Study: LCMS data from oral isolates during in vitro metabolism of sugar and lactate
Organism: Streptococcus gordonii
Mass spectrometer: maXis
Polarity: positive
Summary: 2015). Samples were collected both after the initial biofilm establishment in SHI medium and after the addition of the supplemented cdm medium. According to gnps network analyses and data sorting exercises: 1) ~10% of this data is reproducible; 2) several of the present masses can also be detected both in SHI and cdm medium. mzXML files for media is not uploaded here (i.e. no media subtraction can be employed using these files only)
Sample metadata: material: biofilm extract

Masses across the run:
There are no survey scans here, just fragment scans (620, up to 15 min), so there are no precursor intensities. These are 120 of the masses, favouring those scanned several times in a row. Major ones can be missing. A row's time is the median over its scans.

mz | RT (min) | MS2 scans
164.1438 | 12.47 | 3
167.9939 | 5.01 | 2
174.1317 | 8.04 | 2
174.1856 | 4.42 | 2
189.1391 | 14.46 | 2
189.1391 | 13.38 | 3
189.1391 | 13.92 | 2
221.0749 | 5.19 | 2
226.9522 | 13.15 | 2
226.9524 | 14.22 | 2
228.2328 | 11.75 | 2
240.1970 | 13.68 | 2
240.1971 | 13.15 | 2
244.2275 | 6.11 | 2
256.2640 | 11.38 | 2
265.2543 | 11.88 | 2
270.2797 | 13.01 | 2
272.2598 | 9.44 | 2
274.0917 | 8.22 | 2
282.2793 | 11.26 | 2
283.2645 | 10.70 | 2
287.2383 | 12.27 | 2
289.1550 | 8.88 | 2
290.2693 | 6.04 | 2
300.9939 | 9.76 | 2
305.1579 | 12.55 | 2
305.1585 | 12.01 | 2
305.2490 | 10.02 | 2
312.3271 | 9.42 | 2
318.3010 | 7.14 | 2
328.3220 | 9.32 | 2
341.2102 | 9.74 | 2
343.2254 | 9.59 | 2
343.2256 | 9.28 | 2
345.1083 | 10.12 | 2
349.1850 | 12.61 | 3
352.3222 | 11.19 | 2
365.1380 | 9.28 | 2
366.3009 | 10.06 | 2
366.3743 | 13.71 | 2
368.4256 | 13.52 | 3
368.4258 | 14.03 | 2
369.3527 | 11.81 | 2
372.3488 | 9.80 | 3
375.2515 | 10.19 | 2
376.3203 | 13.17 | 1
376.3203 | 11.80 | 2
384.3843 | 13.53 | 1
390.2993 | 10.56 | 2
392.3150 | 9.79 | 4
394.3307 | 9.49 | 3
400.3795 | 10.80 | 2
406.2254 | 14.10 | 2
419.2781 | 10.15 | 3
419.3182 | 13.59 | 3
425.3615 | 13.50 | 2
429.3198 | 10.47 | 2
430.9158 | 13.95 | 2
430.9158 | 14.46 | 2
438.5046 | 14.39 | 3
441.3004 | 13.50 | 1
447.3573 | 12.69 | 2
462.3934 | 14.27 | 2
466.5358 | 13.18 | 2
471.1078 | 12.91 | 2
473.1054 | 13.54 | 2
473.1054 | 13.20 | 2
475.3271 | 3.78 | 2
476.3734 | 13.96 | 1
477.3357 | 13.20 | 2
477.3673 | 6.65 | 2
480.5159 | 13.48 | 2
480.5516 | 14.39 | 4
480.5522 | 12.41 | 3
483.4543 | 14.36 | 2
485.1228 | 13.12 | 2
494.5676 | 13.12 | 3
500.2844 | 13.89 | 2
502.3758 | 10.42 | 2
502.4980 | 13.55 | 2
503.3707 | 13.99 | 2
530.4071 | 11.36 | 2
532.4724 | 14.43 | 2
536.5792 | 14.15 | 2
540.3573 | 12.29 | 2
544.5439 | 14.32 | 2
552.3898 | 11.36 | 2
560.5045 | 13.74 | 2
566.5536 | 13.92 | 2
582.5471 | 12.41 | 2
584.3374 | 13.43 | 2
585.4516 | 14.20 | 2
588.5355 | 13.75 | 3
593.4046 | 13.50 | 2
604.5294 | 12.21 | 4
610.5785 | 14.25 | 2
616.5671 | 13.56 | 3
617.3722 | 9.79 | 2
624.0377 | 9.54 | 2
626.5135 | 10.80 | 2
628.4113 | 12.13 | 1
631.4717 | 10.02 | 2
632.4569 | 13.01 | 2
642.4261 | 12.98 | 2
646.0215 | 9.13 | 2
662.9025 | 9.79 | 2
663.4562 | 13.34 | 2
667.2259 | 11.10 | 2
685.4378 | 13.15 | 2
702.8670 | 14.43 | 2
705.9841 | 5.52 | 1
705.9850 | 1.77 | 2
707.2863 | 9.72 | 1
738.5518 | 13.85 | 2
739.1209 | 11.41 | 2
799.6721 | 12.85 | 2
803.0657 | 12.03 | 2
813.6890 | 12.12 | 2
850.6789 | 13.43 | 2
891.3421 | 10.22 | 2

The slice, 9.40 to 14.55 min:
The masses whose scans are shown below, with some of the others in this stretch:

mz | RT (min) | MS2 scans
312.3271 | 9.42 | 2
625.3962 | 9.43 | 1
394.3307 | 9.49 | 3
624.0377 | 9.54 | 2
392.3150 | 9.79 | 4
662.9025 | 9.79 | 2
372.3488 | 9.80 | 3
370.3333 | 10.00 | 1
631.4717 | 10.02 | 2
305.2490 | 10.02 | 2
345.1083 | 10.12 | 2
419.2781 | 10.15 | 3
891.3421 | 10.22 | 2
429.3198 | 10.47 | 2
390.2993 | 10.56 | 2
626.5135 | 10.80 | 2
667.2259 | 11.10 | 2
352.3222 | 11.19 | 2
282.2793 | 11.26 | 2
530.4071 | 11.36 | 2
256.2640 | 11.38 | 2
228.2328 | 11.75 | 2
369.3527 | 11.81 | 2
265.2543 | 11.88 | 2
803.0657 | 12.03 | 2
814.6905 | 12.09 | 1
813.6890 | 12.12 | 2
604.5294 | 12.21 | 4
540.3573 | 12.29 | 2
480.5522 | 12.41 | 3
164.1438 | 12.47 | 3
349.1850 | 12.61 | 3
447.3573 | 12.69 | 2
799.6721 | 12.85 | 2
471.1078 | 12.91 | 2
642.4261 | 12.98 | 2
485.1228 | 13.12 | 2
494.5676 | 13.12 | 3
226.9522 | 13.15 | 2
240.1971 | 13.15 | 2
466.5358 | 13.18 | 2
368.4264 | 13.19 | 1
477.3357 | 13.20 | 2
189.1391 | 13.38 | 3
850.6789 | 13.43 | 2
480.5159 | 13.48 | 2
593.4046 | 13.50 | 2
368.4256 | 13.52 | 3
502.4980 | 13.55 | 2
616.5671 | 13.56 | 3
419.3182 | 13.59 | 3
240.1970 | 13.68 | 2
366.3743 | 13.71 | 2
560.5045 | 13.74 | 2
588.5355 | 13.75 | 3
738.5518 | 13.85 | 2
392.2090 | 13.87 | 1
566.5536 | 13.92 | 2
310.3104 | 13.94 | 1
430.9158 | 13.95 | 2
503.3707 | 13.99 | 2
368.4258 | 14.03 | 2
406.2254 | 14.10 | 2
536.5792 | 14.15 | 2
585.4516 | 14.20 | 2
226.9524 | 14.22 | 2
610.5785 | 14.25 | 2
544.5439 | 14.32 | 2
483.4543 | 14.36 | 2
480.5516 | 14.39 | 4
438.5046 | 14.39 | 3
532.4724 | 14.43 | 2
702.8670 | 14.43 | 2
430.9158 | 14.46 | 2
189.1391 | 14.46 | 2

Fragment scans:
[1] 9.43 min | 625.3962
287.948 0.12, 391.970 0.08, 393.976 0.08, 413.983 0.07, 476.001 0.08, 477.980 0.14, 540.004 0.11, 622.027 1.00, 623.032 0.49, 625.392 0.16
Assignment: Best ion formula, uncertain: C34H57O10+. The call may need more than this one scan. Much of the strong signal is not assigned to this ion.

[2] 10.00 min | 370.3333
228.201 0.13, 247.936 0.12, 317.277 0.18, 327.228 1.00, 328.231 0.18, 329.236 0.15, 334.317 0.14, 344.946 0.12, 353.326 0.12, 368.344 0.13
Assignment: Best ion formula, uncertain: C22H44NO3+. Much of the strong signal is not assigned to this ion.

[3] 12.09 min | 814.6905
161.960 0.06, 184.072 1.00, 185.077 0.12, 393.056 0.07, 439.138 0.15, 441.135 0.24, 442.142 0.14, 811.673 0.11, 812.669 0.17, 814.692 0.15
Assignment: A weak lead: SM 42:2;O2, C47H93N2O6P, [M+H]+. The selected precursor is its M+1 isotope peak.

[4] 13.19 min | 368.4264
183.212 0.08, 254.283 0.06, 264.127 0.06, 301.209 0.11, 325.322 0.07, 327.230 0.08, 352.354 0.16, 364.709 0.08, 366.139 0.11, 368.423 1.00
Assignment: Best ion formula, uncertain: C25H54N+.

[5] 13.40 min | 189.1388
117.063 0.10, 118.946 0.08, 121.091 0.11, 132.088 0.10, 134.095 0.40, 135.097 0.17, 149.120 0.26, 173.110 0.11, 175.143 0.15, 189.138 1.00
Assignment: Composition C12H17N2+; not identified further. This scan alone may not settle the call.

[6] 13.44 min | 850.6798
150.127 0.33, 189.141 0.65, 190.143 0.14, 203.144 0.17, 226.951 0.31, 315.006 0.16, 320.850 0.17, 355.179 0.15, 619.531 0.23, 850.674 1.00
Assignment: Best ion formula, uncertain: C48H93NNaO9+. This ion alone may not settle the call. Much of the strong signal is not assigned to this ion.

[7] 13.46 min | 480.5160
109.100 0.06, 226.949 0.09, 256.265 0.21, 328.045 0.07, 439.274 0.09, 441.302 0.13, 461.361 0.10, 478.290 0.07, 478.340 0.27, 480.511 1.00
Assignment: Best ion formula, uncertain: C32H66NO+. This scan alone may not settle the call.

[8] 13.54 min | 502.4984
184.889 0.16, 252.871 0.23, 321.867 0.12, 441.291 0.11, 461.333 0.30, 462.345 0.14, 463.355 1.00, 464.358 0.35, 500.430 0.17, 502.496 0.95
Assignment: Best ion formula, uncertain: C32H65NNaO+. This ion alone may not settle the call. Much of the strong signal is not assigned to this ion.

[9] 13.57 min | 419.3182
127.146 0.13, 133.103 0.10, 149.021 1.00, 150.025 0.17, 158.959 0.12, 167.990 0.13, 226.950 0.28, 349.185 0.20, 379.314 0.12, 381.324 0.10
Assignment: Best ion formula, uncertain: C26H43O4+. Much of the strong signal is not assigned to this ion.

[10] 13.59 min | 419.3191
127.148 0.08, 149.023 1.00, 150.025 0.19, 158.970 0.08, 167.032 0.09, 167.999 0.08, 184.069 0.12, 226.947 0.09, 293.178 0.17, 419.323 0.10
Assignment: C26H43O4+; most likely C26H42O4 as [M+H]+. No structure assigned. This scan alone may not settle the call.
Peak formulas, by exact mass: 167.032 C8H7O4+ | 149.023 C8H5O3+ | 127.148 C9H19+

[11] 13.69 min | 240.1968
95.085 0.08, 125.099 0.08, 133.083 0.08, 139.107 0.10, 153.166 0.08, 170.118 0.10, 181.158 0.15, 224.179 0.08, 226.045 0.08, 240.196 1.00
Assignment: Best ion formula, uncertain: C14H26NO2+. This scan alone may not settle the call.

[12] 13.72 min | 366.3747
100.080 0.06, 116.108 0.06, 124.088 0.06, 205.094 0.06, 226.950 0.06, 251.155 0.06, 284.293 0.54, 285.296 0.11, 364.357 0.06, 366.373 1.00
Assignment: C24H48NO+; most likely C24H47NO as [M+H]+. No structure assigned.
Peak formulas, by exact mass: 366.373 C24H48NO+ (precursor) | 284.293 C18H38NO+ | 116.108 C6H14NO+

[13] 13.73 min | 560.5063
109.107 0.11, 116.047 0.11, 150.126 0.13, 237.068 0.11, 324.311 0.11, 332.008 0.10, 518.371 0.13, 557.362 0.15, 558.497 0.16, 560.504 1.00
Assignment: Composition C34H67NNaO3+; not identified further. This ion alone may not settle the call.

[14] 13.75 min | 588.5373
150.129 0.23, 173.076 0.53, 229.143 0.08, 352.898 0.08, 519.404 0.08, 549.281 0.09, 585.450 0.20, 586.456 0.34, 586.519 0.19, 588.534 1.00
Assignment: Best ion formula, uncertain: C36H71NNaO3+. This ion alone may not settle the call.

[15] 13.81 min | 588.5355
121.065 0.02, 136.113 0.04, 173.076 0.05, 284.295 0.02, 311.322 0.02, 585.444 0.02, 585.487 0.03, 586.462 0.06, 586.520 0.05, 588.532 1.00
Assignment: Best ion formula, uncertain: C36H71NNaO3+. This ion alone may not settle the call.

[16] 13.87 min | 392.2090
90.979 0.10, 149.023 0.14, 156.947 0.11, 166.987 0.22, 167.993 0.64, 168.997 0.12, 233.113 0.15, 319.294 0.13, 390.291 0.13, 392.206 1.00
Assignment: Best ion formula, uncertain: C22H34NOS2+. This scan alone may not settle the call.

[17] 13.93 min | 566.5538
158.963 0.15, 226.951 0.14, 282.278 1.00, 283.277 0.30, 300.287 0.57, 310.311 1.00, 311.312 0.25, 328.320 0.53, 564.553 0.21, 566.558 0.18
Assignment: Best ion formula, uncertain: C36H72NO3+.
Peak formulas, by exact mass: 328.320 C20H42NO2+ | 310.311 C20H40NO+ | 300.287 C18H38NO2+ | 282.278 C18H36NO+

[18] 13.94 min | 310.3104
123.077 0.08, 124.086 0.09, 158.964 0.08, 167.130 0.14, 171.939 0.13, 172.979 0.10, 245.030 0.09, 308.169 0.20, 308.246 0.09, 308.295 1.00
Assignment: Tentative formulas, best first: C20H40NO+, score 0.09. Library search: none.

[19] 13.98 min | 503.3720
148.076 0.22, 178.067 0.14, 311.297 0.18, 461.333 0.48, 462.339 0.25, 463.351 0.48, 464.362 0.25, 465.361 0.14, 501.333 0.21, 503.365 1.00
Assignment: Tentative formulas, best first: C26H51N2O7+, score 0.09. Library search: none.

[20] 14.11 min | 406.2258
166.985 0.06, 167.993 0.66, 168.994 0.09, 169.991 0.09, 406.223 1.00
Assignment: Best ion formula, uncertain: C23H36NOS2+.
Peak formulas, by exact mass: 406.223 C23H36NOS2+ (precursor) | 167.993 C7H6NS2+
Chance of each structure for C23H35NOS2 [M+H]+: CCCCCCCCCCCCCCCC(=O)Sc1nc2ccccc2s1 (in silico): 0.15 | something else: 0.85

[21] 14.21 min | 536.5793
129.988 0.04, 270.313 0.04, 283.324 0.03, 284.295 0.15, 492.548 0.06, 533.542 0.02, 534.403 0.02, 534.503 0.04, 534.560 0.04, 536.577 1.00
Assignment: Best ion formula, uncertain: C36H74NO+.

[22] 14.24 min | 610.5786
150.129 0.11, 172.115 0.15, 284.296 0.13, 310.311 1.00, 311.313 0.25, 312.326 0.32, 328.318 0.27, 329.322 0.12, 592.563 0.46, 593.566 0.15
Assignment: C38H76NO4+; most likely C38H75NO4 as [M+H]+. No structure assigned. Class: Sphingolipids.
Peak formulas, by exact mass: 592.563 C38H74NO3+ | 328.318 C20H42NO2+ | 312.326 C20H42NO+ | 310.311 C20H40NO+ | 284.296 C18H38NO+ | 150.129 C10H16N+

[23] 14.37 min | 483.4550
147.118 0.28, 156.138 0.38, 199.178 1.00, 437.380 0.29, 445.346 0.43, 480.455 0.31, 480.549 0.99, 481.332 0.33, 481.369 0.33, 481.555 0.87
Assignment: Composition C29H59N2O3+; not identified further. This scan alone may not settle the call. Much of the strong signal is not assigned to this ion.

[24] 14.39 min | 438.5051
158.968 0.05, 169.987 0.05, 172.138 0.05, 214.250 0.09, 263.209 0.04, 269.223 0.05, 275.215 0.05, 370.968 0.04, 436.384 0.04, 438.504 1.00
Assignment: Best ion formula, uncertain: C30H64N+. This scan alone may not settle the call.

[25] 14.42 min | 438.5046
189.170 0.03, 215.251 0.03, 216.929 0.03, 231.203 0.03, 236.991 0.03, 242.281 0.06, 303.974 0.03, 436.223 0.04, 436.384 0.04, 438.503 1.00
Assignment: Best ion formula, uncertain: C30H64N+. This scan alone may not settle the call.

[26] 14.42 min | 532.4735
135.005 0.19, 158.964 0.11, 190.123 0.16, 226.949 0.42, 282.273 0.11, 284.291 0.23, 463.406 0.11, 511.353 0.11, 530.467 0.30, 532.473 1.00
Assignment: Best ion formula, uncertain: C32H63NNaO3+. This ion alone may not settle the call.

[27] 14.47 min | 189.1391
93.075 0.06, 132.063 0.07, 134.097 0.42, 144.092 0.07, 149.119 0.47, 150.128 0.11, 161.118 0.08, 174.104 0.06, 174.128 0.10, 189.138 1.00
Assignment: C12H17N2+; most likely C12H16N2 as [M+H]+. No structure assigned.
Peak formulas, by exact mass: 189.138 C12H17N2+ (precursor) | 150.128 C10H16N+ | 134.097 C9H12N+
Chance of each structure for C12H16N2 [M+H]+: Ipidacrine, Nc1c2c(nc3c1CCC3)CCCC2: 0.25 | 2-(2,3,5,6-tetramethylanilino)acetonitrile, Cc1cc(C)c(C)c(NCC#N)c1C: 0.04 | 2-(N,2,3,6-tetramethylanilino)acetonitrile, Cc1ccc(C)c(N(C)CC#N)c1C: 0.03 | something else: 0.68

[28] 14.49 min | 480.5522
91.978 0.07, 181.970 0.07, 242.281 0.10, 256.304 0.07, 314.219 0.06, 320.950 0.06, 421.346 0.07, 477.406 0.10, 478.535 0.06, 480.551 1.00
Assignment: Best ion formula, uncertain: C33H70N+.

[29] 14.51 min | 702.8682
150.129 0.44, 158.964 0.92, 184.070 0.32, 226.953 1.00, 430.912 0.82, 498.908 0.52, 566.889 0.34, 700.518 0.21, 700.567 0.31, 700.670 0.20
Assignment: Fragments with one fitting formula: 150.129 C10H16N+. Formula: undetermined. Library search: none.

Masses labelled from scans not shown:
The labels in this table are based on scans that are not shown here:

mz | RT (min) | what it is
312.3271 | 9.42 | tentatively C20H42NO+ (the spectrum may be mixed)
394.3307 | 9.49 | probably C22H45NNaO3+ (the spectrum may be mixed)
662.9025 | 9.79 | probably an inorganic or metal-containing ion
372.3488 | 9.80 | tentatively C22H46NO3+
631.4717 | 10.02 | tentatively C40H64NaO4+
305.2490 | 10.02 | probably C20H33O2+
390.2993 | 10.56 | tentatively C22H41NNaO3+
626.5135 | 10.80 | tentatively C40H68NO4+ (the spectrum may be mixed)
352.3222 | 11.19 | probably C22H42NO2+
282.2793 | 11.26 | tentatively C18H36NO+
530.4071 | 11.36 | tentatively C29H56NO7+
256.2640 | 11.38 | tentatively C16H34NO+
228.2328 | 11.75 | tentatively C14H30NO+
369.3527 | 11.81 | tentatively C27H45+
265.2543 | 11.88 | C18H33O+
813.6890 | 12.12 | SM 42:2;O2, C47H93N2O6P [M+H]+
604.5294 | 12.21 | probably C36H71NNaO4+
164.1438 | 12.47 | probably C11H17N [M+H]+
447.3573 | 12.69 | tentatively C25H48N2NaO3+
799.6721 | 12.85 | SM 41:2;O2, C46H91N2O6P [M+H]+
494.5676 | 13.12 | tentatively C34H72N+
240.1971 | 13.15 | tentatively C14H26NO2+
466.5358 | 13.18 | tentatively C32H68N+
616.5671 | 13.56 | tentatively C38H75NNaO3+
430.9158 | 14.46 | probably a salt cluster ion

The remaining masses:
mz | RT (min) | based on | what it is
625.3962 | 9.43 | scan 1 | tentatively C34H57O10+ (the spectrum may be mixed)
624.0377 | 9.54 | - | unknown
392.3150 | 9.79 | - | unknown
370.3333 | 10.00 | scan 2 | tentatively C22H44NO3+ (the spectrum may be mixed)
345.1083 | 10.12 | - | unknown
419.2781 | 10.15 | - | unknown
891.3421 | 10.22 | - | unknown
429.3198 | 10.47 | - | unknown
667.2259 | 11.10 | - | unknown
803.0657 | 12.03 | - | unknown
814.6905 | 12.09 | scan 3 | perhaps an isotope peak of C47H94N2O6P+
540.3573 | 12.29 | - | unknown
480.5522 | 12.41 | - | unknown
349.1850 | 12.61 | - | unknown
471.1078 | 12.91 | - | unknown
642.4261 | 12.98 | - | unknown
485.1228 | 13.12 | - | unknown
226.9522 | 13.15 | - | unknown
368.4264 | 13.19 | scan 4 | tentatively C25H54N+
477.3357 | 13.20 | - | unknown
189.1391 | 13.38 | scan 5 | probably C12H17N2+
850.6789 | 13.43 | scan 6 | tentatively C48H93NNaO9+ (the spectrum may be mixed)
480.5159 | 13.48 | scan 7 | tentatively C32H66NO+
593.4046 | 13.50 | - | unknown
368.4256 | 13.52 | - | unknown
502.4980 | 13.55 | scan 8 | tentatively C32H65NNaO+ (the spectrum may be mixed)
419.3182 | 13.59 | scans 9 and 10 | probably C26H42O4 [M+H]+
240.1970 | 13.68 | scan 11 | tentatively C14H26NO2+
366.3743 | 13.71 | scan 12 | probably C24H47NO [M+H]+
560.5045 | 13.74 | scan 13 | probably C34H67NNaO3+
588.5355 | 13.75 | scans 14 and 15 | tentatively C36H71NNaO3+
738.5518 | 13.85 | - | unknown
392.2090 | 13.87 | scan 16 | tentatively C22H34NOS2+
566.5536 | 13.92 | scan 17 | tentatively C36H72NO3+
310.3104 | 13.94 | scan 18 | unknown
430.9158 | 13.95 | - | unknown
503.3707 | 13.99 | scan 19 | unknown
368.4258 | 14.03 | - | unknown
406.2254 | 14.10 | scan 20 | tentatively C23H36NOS2+
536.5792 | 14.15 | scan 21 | tentatively C36H74NO+
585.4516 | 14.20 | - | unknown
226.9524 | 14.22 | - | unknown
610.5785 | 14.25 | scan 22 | probably C38H75NO4 [M+H]+
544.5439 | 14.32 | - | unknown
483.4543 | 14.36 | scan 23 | probably C29H59N2O3+ (the spectrum may be mixed)
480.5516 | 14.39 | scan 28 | tentatively C33H70N+
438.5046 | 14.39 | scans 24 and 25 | tentatively C30H64N+
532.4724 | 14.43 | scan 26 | tentatively C32H63NNaO3+
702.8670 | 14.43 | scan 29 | unknown
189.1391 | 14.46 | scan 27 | probably C12H16N2 [M+H]+